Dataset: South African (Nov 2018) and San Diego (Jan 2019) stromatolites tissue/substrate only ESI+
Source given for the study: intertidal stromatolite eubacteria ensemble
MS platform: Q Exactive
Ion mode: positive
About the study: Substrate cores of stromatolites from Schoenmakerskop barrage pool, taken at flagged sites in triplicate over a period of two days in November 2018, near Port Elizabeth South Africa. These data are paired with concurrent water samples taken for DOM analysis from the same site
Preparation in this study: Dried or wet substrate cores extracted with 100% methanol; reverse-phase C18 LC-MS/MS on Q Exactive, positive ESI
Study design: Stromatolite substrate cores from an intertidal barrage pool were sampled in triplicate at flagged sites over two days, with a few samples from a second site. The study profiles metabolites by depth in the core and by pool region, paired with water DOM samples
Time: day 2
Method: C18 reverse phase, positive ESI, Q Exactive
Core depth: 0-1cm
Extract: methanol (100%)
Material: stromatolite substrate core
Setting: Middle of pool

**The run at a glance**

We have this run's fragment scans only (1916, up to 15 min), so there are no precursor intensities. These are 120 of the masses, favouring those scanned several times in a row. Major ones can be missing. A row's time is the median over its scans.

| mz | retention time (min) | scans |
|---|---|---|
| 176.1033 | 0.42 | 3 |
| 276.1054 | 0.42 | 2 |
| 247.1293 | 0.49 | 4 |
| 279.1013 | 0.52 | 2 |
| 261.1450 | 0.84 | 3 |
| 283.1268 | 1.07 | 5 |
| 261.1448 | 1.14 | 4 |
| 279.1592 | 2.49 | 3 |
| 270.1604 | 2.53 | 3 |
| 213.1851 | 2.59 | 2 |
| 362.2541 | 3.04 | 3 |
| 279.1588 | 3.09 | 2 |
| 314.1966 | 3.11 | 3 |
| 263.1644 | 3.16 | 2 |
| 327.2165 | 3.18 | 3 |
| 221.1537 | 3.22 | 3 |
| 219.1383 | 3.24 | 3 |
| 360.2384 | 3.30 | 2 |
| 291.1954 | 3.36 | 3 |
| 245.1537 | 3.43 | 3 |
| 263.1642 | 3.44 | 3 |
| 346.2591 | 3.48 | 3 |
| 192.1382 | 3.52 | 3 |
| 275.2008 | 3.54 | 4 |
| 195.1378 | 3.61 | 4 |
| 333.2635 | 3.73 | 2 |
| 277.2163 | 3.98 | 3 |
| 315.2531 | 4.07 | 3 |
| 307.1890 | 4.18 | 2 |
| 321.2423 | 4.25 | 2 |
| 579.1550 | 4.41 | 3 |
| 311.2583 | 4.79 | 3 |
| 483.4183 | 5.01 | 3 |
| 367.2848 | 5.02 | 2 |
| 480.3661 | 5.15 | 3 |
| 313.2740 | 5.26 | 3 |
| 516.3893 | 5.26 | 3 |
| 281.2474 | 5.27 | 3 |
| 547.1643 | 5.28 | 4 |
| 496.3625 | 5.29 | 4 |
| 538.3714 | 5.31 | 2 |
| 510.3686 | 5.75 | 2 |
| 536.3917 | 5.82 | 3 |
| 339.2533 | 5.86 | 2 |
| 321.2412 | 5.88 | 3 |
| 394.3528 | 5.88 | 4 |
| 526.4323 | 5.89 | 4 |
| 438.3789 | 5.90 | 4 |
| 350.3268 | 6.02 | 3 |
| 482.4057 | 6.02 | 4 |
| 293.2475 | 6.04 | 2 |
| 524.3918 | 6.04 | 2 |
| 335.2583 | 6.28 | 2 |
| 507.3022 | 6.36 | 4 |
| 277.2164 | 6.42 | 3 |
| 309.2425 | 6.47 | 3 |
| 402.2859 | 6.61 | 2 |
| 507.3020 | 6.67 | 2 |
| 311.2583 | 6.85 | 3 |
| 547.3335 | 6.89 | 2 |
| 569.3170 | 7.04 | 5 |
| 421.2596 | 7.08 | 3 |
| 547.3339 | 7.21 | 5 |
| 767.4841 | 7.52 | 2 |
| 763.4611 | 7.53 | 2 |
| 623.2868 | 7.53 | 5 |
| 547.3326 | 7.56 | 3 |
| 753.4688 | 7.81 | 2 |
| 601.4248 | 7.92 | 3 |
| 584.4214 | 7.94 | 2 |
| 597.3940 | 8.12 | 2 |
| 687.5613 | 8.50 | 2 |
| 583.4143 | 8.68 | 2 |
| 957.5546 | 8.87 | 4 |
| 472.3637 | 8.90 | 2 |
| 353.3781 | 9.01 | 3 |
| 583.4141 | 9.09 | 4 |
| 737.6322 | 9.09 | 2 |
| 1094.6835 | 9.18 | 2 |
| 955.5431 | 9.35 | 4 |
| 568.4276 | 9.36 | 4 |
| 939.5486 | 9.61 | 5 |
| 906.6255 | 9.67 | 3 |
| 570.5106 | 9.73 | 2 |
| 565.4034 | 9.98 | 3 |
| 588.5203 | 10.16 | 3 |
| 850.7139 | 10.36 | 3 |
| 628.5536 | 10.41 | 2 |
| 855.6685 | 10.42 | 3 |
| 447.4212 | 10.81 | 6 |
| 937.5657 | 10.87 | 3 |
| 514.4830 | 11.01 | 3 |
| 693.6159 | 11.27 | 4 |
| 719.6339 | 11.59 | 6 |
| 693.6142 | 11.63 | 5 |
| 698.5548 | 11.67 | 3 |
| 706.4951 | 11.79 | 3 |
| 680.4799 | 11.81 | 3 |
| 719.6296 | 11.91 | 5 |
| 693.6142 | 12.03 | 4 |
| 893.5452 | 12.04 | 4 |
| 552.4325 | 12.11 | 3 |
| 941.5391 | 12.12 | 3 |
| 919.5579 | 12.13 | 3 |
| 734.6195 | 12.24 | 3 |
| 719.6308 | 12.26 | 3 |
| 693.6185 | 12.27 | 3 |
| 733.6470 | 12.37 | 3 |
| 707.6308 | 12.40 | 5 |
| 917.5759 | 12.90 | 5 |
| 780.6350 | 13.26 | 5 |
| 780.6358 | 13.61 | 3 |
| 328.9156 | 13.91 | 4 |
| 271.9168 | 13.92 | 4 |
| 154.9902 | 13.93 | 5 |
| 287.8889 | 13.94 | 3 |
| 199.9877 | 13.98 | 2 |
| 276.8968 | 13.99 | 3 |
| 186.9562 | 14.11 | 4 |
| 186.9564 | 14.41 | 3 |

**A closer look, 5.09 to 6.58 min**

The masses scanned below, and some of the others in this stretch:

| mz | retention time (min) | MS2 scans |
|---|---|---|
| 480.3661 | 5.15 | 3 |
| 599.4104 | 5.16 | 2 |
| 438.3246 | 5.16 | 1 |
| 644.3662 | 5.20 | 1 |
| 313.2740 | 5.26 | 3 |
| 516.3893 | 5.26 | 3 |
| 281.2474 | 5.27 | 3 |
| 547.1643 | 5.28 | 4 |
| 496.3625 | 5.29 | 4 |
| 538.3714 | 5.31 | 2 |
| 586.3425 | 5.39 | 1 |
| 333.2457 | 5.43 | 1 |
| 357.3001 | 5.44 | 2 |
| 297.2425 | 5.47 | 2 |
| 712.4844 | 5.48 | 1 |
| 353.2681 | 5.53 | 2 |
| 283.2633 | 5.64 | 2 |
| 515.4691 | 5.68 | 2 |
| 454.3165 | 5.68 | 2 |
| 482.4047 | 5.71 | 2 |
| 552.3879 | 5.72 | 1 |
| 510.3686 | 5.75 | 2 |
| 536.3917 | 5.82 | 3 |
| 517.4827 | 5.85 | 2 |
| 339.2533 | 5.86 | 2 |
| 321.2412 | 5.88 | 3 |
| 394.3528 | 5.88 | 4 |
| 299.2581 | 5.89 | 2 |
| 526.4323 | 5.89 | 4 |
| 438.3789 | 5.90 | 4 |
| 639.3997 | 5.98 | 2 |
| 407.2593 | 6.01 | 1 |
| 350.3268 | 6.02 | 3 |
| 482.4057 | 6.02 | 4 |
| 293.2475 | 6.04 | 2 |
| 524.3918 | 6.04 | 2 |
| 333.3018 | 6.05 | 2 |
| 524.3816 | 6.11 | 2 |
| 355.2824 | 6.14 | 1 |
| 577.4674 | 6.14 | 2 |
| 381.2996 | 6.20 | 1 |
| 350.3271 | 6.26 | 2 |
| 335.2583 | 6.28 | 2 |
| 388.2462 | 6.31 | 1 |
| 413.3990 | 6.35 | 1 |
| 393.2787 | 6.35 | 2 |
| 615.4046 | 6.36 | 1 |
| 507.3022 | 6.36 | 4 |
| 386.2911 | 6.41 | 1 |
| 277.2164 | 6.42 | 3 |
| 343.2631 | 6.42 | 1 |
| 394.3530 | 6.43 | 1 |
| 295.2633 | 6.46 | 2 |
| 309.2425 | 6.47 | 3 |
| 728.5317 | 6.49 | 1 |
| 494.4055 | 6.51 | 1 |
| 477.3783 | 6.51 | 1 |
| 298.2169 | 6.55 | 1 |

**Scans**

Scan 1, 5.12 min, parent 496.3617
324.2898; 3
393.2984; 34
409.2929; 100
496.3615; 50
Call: Tentative composition C26H51NNaO6+. This scan alone may not settle the call.
Peak assignments: 496.3615: C26H51NNaO6+ (precursor) | 409.2929: C22H42NaO5+

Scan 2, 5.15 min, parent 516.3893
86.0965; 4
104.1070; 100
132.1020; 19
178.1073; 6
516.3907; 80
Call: Tentatively LDGCC 18:1, CCCCCCCCC=CCCCCCCCC(=O)OCC(O)COC(OCC[N+](C)(C)C)C(=O)[O-] or a related isomer (C28H53NO7, [M+H]+).
Peak assignments: 516.3907: C28H54NO7+ (precursor) | 178.1073: C7H16NO4+ | 132.1020: C6H14NO2+ | 104.1070: C5H14NO+ | 86.0965: C5H12N+

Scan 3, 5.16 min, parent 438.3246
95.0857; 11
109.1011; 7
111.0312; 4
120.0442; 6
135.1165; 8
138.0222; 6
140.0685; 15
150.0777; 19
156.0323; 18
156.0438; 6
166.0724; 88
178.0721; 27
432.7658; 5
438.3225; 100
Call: C26H40N5O+; most likely C26H39N5O as [M+H]+. No structure assigned. Class: Prenol lipids.
Peak assignments: 438.3225: C26H40N5O+ (precursor) | 178.0721: C7H8N5O+ | 166.0724: C6H8N5O+ | 156.0438: C10H6NO+ | 150.0777: C6H8N5+ | 140.0685: C5H8N4O+• | 135.1165: C10H15+ | 120.0442: C7H6NO+ | 109.1011: C8H13+ | 95.0857: C7H11+
Candidates for C26H39N5O [M+H]+, with the chance of each: C=C1CCC2C(C)(C)CCCC2(C)C1CCC(C)=CCn1c(=O)n(C)c2ncnc(N)c21, p=0.12 | CC(=CCn1c(=O)n(C)c2ncnc(N)c21)CCC1(C)C(C)CCC2(C)C(C)=CCCC21, p=0.09 | C=C1CCC2C(C)(C)CCCC2(C)C1CCC(C)=CCn1c[n+](C)c2ncnc(N[O-])c21, p=0.04 | not listed, p=0.75

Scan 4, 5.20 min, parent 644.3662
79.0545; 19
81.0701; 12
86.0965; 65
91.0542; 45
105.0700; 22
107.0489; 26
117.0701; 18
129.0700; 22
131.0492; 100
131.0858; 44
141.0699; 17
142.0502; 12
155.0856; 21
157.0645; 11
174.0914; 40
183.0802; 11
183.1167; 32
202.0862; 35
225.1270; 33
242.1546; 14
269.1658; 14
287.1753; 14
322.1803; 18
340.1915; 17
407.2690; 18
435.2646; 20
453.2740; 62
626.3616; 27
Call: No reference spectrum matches. No formula scored well. Small ions: 155.0856 C12H11+, 142.0502 C6H8NO3+, 141.0699 C11H9+, 131.0858 C10H11+, 129.0700 C10H9+, 117.0701 C9H9+, 105.0700 C8H9+, 91.0542 C7H7+, 86.0965 C5H12N+, 81.0701 C6H9+, 79.0545 C6H7+. Possible markers: 91.0542 (benzyl or tropylium), 86.0965 (leucine or isoleucine immonium).

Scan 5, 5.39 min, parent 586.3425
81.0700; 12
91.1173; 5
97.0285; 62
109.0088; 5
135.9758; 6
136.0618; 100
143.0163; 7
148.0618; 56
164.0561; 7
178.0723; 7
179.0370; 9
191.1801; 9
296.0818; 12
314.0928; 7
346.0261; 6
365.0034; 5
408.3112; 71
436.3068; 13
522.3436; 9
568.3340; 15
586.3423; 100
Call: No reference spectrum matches. Ranked ion formulas (unconfirmed): C31H48N5O4S+, score 0.14. Small ions: 148.0618 C6H6N5+, 136.0618 C5H6N5+, 97.0285 C5H5O2+, 81.0700 C6H9+. Possible markers: 136.0618 (protonated adenine).

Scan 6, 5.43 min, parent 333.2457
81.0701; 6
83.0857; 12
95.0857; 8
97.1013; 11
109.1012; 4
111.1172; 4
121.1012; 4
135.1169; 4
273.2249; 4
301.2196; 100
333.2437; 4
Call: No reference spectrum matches. Ranked ion formulas (unconfirmed): C18H37O3S+, score 0.89. If right, neutral C18H36O3S, [M+H]+. Under C18H37O3S+: assigned product ions: 301.2196 C17H33O2S+, 109.1012 C8H13+, 97.1013 C7H13+, 95.0857 C7H11+, 83.0857 C6H11+, 81.0701 C6H9+. Losses from the precursor: CH4O to 301.2196.

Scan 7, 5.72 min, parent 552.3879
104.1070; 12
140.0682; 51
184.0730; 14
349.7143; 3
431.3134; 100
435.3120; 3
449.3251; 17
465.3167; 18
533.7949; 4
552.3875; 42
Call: Tentative composition C29H55NNaO7+.
Peak assignments: 552.3875: C29H55NNaO7+ (precursor) | 431.3134: C25H44NaO4+ | 140.0682: C5H11NNaO2+ | 104.1070: C5H14NO+

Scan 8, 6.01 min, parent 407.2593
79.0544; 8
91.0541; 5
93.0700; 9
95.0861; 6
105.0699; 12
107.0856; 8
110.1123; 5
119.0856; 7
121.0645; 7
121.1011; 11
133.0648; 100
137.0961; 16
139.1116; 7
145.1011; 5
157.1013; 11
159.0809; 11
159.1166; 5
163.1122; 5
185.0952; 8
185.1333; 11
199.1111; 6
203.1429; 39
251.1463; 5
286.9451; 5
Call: C27H35O3+; most likely C27H34O3 as [M+H]+. No structure assigned.
Peak assignments: 203.1429: C14H19O+ | 199.1111: C14H15O+ | 185.1333: C14H17+ | 163.1122: C11H15O+ | 159.1166: C12H15+ | 159.0809: C11H11O+ | 157.1013: C12H13+ | 145.1011: C11H13+ | 139.1116: C9H15O+ | 137.0961: C9H13O+ | 133.0648: C9H9O+ | 121.0645: C8H9O+ | 119.0856: C9H11+ | 107.0856: C8H11+ | 105.0699: C8H9+ | 95.0861: C7H11+ | 93.0700: C7H9+ | 91.0541: C7H7+ | 79.0544: C6H7+
Candidates for C27H34O3 [M+H]+, with the chance of each: CC(C=CC=C(C)C=CC1=C(C)C(=O)CCC1(C)C)=CC=CC=C(C)C=CC(=O)O (in silico), p=0.11 | not listed, p=0.89

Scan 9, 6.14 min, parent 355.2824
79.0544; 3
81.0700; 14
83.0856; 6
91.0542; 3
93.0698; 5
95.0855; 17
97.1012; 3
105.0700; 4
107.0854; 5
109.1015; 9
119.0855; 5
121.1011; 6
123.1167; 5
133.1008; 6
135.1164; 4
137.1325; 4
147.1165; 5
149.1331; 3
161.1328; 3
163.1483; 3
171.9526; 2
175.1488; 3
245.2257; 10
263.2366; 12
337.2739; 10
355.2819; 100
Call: Tentatively 2-[2-(2-tridecoxyethoxy)ethoxy]ethanol, CCCCCCCCCCCCCOCCOCCOCCO or a related isomer (C19H40O4, [M+Na]+). Class: Organooxygen compounds. Another ion of the same compound would help confirm this.
Peak assignments: 355.2819: C19H40NaO4+ (precursor) | 263.2366: C18H31O+ | 245.2257: C18H29+ | 175.1488: C13H19+ | 163.1483: C12H19+ | 161.1328: C12H17+ | 149.1331: C11H17+ | 147.1165: C11H15+ | 137.1325: C10H17+ | 135.1164: C10H15+ | 133.1008: C10H13+ | 123.1167: C9H15+ | 119.0855: C9H11+ | 109.1015: C8H13+ | 107.0854: C8H11+ | 105.0700: C8H9+ | 97.1012: C7H13+ | 95.0855: C7H11+ | 93.0698: C7H9+ | 91.0542: C7H7+ | 83.0856: C6H11+ | 81.0700: C6H9+ | 79.0544: C6H7+

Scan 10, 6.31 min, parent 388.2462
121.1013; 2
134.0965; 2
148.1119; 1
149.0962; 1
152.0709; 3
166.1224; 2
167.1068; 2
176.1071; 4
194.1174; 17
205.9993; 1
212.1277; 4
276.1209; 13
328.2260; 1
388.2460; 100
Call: C21H35NNaO4+; most likely C21H35NO4 as [M+Na]+. No structure assigned. Another ion of the same compound would help confirm this.
Peak assignments: 388.2460: C21H35NNaO4+ (precursor) | 328.2260: C19H31NNaO2+ | 276.1209: C13H19NNaO4+ | 212.1277: C11H18NO3+ | 194.1174: C11H16NO2+ | 176.1071: C11H14NO+ | 167.1068: C10H15O2+ | 166.1224: C10H16NO+ | 152.0709: C8H10NO2+ | 149.0962: C10H13O+ | 148.1119: C10H14N+ | 134.0965: C9H12N+

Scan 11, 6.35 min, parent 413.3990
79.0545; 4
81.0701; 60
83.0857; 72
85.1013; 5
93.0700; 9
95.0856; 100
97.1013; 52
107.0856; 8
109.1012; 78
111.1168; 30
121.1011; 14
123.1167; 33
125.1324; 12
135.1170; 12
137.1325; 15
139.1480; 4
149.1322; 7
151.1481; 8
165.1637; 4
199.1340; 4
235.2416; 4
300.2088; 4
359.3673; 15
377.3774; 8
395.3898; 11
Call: C26H53O3+; most likely C26H52O3 as [M+H]+. No structure assigned.
Peak assignments: 395.3898: C26H51O2+ | 377.3774: C26H49O+ | 359.3673: C26H47+ | 165.1637: C12H21+ | 151.1481: C11H19+ | 149.1322: C11H17+ | 137.1325: C10H17+ | 135.1170: C10H15+ | 125.1324: C9H17+ | 123.1167: C9H15+ | 111.1168: C8H15+ | 109.1012: C8H13+ | 107.0856: C8H11+ | 97.1013: C7H13+ | 95.0856: C7H11+ | 93.0700: C7H9+ | 85.1013: C6H13+ | 83.0857: C6H11+ | 81.0701: C6H9+ | 79.0545: C6H7+

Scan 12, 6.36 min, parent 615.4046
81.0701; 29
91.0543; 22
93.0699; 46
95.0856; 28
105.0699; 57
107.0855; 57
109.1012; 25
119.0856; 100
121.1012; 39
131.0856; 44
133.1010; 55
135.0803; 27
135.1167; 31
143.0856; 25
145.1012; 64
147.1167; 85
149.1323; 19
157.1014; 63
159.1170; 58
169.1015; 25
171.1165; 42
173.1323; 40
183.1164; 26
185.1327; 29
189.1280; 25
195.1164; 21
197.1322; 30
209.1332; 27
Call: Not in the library, but it fragments like Astaxanthin (CC(C=CC=C(C)C=CC1C(C)C(=O)C(=O)CC1(C)C)=CC=CC=C(C)C=CC=C(C)C=CC1C(C)C(=O)C(=O)CC1(C)C) offset by +18.0106 = +H2O. Ion formula C40H55O5+. Probably water added: a hydrated form, or a less dehydrated ion of the same compound; the site is not known. The link is tentative.
Peak assignments: 209.1332: C16H17+ | 197.1322: C15H17+ | 195.1164: C15H15+ | 189.1280: C13H17O+ | 185.1327: C14H17+ | 183.1164: C14H15+ | 173.1323: C13H17+ | 171.1165: C13H15+ | 169.1015: C13H13+ | 159.1170: C12H15+ | 157.1014: C12H13+ | 147.1167: C11H15+ | 145.1012: C11H13+ | 143.0856: C11H11+ | 135.1167: C10H15+ | 135.0803: C9H11O+ | 133.1010: C10H13+ | 131.0856: C10H11+ | 119.0856: C9H11+ | 109.1012: C8H13+ | 107.0855: C8H11+ | 105.0699: C8H9+ | 95.0856: C7H11+ | 93.0699: C7H9+ | 81.0701: C6H9+

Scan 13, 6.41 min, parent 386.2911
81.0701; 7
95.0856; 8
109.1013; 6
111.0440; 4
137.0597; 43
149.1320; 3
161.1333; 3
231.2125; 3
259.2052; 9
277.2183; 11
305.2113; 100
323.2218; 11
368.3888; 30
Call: Tentative composition C21H40NO5+.
Peak assignments: 323.2218: C19H31O4+ | 305.2113: C19H29O3+ | 259.2052: C18H27O+ | 137.0597: C8H9O2+ | 109.1013: C8H13+ | 95.0856: C7H11+ | 81.0701: C6H9+
Candidates for C21H36O5 [M+NH4]+, with the chance of each: CCOC1(CCCCCCCCCCCCC(=O)O)OC(=O)C(C)=C1C, p=0.15 | COC(=O)CCCCCCCCCCCCC1(OC)OC(=O)C(C)=C1C (in silico), p=0.09 | CCOC(=O)CCCCCCCCCCCCC1(O)OC(=O)C(C)=C1C, p=0.05 | not listed, p=0.71

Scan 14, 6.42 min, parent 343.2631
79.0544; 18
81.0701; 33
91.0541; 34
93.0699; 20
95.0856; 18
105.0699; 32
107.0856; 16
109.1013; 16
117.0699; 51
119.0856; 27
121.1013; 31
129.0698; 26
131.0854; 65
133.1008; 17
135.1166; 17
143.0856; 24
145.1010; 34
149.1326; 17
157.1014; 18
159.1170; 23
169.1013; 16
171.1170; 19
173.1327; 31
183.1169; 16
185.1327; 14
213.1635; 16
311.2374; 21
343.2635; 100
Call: The ion is C23H35O2+.
Peak assignments: 343.2635: C23H35O2+ (precursor) | 311.2374: C22H31O+ | 213.1635: C16H21+ | 185.1327: C14H17+ | 183.1169: C14H15+ | 173.1327: C13H17+ | 171.1170: C13H15+ | 169.1013: C13H13+ | 159.1170: C12H15+ | 157.1014: C12H13+ | 149.1326: C11H17+ | 145.1010: C11H13+ | 143.0856: C11H11+ | 135.1166: C10H15+ | 133.1008: C10H13+ | 131.0854: C10H11+ | 129.0698: C10H9+ | 119.0856: C9H11+ | 117.0699: C9H9+ | 109.1013: C8H13+ | 107.0856: C8H11+ | 105.0699: C8H9+ | 95.0856: C7H11+ | 93.0699: C7H9+ | 91.0541: C7H7+ | 81.0701: C6H9+ | 79.0544: C6H7+

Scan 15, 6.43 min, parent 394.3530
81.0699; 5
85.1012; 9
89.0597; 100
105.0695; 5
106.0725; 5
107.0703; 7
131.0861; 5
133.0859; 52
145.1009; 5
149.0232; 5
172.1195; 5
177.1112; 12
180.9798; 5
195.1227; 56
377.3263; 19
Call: C21H48NO5+; most likely C21H44O5 as [M+NH4]+. No structure assigned. Class: Organooxygen compounds.
Peak assignments: 377.3263: C21H45O5+ | 195.1227: C8H19O5+ | 145.1009: C11H13+ | 131.0861: C10H11+ | 107.0703: C4H11O3+ | 105.0695: C8H9+ | 85.1012: C6H13+ | 81.0699: C6H9+
Candidates for C21H44O5 [M+NH4]+, with the chance of each: 2-[2-[2-(2-tridecoxyethoxy)ethoxy]ethoxy]ethanol, CCCCCCCCCCCCCOCCOCCOCCOCCO, p=0.13 | 2-[2-[2-(2-tridecan-7-yloxyethoxy)ethoxy]ethoxy]ethanol, CCCCCCC(CCCCCC)OCCOCCOCCOCCO, p=0.06 | CCCCCCCCCCCC(C)OCCOCCOCCOCCO (in silico), p=0.04 | not listed, p=0.77

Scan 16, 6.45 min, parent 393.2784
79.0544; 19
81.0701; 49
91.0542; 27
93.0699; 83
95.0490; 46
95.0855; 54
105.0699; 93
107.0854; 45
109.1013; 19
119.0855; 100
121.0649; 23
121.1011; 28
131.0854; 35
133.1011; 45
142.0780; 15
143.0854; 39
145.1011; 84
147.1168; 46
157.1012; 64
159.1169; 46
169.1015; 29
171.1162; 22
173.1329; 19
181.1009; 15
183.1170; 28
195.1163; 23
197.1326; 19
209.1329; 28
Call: C27H37O2+; most likely C27H36O2 as [M+H]+. No structure assigned.
Peak assignments: 209.1329: C16H17+ | 197.1326: C15H17+ | 195.1163: C15H15+ | 183.1170: C14H15+ | 181.1009: C14H13+ | 173.1329: C13H17+ | 171.1162: C13H15+ | 169.1015: C13H13+ | 159.1169: C12H15+ | 157.1012: C12H13+ | 147.1168: C11H15+ | 145.1011: C11H13+ | 143.0854: C11H11+ | 142.0780: C11H10+• | 133.1011: C10H13+ | 131.0854: C10H11+ | 121.0649: C8H9O+ | 119.0855: C9H11+ | 109.1013: C8H13+ | 107.0854: C8H11+ | 105.0699: C8H9+ | 95.0855: C7H11+ | 95.0490: C6H7O+ | 93.0699: C7H9+ | 91.0542: C7H7+ | 81.0701: C6H9+ | 79.0544: C6H7+
Candidates for C27H36O2 [M+H]+, with the chance of each: 3-hydroxy-10'-apo-alpha-carotenal, CC(C=CC=O)=CC=CC=C(C)C=CC=C(C)C=CC1C(C)=CC(O)CC1(C)C, p=0.37 | not listed, p=0.63

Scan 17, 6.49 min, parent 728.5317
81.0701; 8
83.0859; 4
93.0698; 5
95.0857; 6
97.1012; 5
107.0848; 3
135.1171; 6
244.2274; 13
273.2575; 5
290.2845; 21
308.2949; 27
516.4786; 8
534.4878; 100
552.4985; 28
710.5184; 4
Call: C40H74NO10+ fits the precursor's mass; [M+H]+ of C40H73NO10. Structure not assigned.
Peak assignments: 552.4985: C34H66NO4+ | 534.4878: C34H64NO3+ | 516.4786: C34H62NO2+ | 308.2949: C20H38NO+ | 290.2845: C20H36N+ | 273.2575: C20H33+ | 244.2274: C14H30NO2+ | 135.1171: C10H15+ | 97.1012: C7H13+ | 95.0857: C7H11+ | 93.0698: C7H9+ | 83.0859: C6H11+ | 81.0701: C6H9+

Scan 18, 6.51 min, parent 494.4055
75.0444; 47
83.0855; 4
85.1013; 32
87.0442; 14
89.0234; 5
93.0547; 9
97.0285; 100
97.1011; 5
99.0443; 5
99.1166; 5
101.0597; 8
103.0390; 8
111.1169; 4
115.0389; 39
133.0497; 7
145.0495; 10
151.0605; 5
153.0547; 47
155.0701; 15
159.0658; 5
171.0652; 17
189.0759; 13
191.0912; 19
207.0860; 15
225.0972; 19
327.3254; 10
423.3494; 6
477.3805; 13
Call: C26H56NO7+; most likely C26H52O7 as [M+NH4]+. No structure assigned. Class: Glycerolipids.
Peak assignments: 477.3805: C26H53O7+ | 327.3254: C21H43O2+ | 225.0972: C8H17O7+ | 207.0860: C8H15O6+ | 191.0912: C8H15O5+ | 189.0759: C8H13O5+ | 171.0652: C8H11O4+ | 159.0658: C7H11O4+ | 155.0701: C8H11O3+ | 153.0547: C8H9O3+ | 151.0605: C5H11O5+ | 145.0495: C6H9O4+ | 133.0497: C5H9O4+ | 115.0389: C5H7O3+ | 103.0390: C4H7O3+ | 101.0597: C5H9O2+ | 99.1166: C7H15+ | 99.0443: C5H7O2+ | 97.1011: C7H13+ | 97.0285: C5H5O2+ | 93.0547: C3H9O3+ | 89.0234: C3H5O3+ | 87.0442: C4H7O2+ | 85.1013: C6H13+ | 83.0855: C6H11+ | 75.0444: C3H7O2+
Candidates for C26H52O7 [M+NH4]+, with the chance of each: CCCCCCCCCCCCCCCCCCOCC(O)COC1C(O)C(O)C(O)C1O (in silico), p=0.11 | CC(C)CCCCCCCCCCCCCCCOCC(O)COC1C(O)C(O)C(O)C1O (in silico), p=0.03 | not listed, p=0.86

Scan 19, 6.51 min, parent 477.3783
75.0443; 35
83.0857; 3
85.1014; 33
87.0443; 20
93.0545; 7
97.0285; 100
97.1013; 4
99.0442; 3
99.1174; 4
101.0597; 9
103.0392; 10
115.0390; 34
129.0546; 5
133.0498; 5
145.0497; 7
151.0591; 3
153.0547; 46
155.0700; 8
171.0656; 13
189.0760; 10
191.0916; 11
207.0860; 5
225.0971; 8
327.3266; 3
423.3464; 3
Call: Elutes with scan 18, and the two masses fit one molecule, C26H52O7, as [M+NH4]+ there and [M+H]+ here. That would make the ion C26H53O7+.
Peak assignments: 225.0971: C8H17O7+ | 207.0860: C8H15O6+ | 191.0916: C8H15O5+ | 189.0760: C8H13O5+ | 171.0656: C8H11O4+ | 155.0700: C8H11O3+ | 153.0547: C8H9O3+ | 145.0497: C6H9O4+ | 133.0498: C5H9O4+ | 129.0546: C6H9O3+ | 115.0390: C5H7O3+ | 103.0392: C4H7O3+ | 101.0597: C5H9O2+ | 97.1013: C7H13+ | 97.0285: C5H5O2+ | 93.0545: C3H9O3+ | 87.0443: C4H7O2+ | 85.1014: C6H13+ | 75.0443: C3H7O2+
Candidates for C26H52O7 [M+H]+, with the chance of each: CCCCCCCCCCCCCCCCCCOCC(O)COC1C(O)C(O)C(O)C1O (in silico), p=0.13 | CCCCCCCCCCCCCCCCCCOCC(CO)OC1OCC(O)C(O)C1O, p=0.04 | 2-(2-hydroxy-3-octadecoxypropoxy)oxane-3,4,5-triol, CCCCCCCCCCCCCCCCCCOCC(O)COC1OCC(O)C(O)C1O, p=0.03 | CC(C)CCCCCCCCCCCCCCCOCC(O)COC1C(O)C(O)C(O)C1O (in silico), p=0.03 | not listed, p=0.77

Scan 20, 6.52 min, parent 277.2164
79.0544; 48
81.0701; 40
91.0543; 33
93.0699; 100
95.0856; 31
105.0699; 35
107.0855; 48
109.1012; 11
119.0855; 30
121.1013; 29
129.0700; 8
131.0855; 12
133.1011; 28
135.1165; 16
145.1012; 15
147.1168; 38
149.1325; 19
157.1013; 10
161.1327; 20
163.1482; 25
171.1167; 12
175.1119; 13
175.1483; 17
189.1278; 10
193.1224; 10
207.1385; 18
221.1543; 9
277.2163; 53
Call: The ion is C18H29O2+.
Peak assignments: 277.2163: C18H29O2+ (precursor) | 221.1543: C14H21O2+ | 207.1385: C13H19O2+ | 193.1224: C12H17O2+ | 189.1278: C13H17O+ | 175.1483: C13H19+ | 175.1119: C12H15O+ | 163.1482: C12H19+ | 161.1327: C12H17+ | 149.1325: C11H17+ | 147.1168: C11H15+ | 145.1012: C11H13+ | 135.1165: C10H15+ | 133.1011: C10H13+ | 131.0855: C10H11+ | 129.0700: C10H9+ | 119.0855: C9H11+ | 109.1012: C8H13+ | 107.0855: C8H11+ | 105.0699: C8H9+ | 95.0856: C7H11+ | 93.0699: C7H9+ | 91.0543: C7H7+ | 81.0701: C6H9+ | 79.0544: C6H7+

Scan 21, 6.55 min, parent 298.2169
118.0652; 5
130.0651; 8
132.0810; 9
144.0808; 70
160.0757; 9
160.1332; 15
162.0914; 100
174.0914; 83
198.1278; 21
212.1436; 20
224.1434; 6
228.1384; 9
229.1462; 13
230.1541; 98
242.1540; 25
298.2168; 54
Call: C20H28NO+; most likely C20H27NO as [M+H]+. No structure assigned.
Peak assignments: 298.2168: C20H28NO+ (precursor) | 242.1540: C16H20NO+ | 230.1541: C15H20NO+ | 229.1462: C15H19NO+• | 228.1384: C15H18NO+ | 224.1434: C16H18N+ | 212.1436: C15H18N+ | 198.1278: C14H16N+ | 174.0914: C11H12NO+ | 162.0914: C10H12NO+ | 160.0757: C10H10NO+ | 144.0808: C10H10N+ | 132.0810: C9H10N+ | 130.0651: C9H8N+ | 118.0652: C8H8N+

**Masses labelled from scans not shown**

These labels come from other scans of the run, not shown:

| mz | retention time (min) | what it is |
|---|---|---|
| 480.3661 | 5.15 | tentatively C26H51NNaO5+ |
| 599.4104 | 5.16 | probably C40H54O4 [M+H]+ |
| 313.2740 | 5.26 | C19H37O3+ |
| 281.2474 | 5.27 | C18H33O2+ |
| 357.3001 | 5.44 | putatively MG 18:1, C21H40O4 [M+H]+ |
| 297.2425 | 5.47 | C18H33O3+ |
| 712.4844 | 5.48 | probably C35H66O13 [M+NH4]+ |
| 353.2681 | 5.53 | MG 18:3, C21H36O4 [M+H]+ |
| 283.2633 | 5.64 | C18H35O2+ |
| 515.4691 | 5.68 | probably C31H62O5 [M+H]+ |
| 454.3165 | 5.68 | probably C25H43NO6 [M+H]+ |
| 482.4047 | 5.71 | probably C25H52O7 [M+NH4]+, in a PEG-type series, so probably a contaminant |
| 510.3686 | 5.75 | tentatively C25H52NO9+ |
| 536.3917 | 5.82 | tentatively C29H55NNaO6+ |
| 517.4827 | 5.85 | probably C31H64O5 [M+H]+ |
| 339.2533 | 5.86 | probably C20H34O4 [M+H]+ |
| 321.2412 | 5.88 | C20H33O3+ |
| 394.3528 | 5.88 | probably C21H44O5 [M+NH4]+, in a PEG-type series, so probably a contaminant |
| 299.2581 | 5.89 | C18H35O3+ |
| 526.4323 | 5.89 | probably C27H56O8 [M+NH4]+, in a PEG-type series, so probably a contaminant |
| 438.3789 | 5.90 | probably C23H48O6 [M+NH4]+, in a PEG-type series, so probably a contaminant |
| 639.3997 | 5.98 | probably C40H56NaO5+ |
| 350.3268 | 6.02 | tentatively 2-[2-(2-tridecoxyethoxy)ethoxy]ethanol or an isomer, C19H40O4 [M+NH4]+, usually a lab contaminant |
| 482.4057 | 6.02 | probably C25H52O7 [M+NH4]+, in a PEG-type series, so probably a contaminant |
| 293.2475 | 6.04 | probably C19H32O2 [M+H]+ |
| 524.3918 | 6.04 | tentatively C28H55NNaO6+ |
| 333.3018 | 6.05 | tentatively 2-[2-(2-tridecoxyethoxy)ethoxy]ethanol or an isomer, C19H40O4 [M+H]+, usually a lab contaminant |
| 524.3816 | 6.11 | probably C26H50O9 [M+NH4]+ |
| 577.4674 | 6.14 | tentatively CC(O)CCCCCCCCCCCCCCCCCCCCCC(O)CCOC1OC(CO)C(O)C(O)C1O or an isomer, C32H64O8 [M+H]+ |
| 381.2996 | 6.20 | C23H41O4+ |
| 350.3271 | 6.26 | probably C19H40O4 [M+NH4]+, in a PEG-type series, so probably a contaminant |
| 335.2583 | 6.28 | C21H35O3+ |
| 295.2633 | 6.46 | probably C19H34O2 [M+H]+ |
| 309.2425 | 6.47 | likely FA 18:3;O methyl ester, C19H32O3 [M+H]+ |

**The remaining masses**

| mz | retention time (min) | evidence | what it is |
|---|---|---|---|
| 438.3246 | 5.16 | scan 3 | probably C26H39N5O [M+H]+ |
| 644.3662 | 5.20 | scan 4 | unknown |
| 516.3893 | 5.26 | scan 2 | tentatively LDGCC 18:1 or an isomer, C28H53NO7 [M+H]+ |
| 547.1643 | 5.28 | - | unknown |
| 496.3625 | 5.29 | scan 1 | tentatively C26H51NNaO6+ |
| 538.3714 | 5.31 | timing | probably [M+Na]+ of the molecule that gives 516.3893 (tentatively LDGCC 18:1 or an isomer) |
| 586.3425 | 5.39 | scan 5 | unknown |
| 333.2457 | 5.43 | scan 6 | unknown |
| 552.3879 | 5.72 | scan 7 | tentatively C29H55NNaO7+ |
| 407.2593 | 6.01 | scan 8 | probably C27H34O3 [M+H]+ |
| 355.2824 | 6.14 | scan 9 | tentatively 2-[2-(2-tridecoxyethoxy)ethoxy]ethanol or an isomer, C19H40O4 [M+Na]+, usually a lab contaminant |
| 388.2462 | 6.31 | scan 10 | probably C21H35NO4 [M+Na]+ |
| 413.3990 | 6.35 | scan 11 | probably C26H52O3 [M+H]+ |
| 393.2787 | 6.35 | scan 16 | probably C27H36O2 [M+H]+ |
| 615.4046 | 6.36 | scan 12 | C40H55O5+ |
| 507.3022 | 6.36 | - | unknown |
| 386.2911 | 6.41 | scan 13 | tentatively C21H40NO5+ |
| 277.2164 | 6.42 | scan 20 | C18H29O2+ |
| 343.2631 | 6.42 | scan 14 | C23H35O2+ |
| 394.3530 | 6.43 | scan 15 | probably C21H44O5 [M+NH4]+, in a PEG-type series, so probably a contaminant |
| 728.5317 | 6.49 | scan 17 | probably C40H73NO10 [M+H]+ |
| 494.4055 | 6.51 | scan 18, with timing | probably [M+NH4]+ of the molecule that gives 477.3783 (C26H52O7) |
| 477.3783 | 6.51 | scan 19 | probably C26H52O7 [M+H]+ |
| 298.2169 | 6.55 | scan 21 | probably C20H27NO [M+H]+ |

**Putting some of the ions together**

- At 5.26 min, 2 masses probably come from one molecule, tentatively LDGCC 18:1 or an isomer (C28H53NO7): 516.3893 [M+H]+ and 538.3714 [M+Na]+.
- At 6.51 min, 2 masses probably come from one molecule, C26H52O7: 477.3783 [M+H]+ and 494.4055 [M+NH4]+.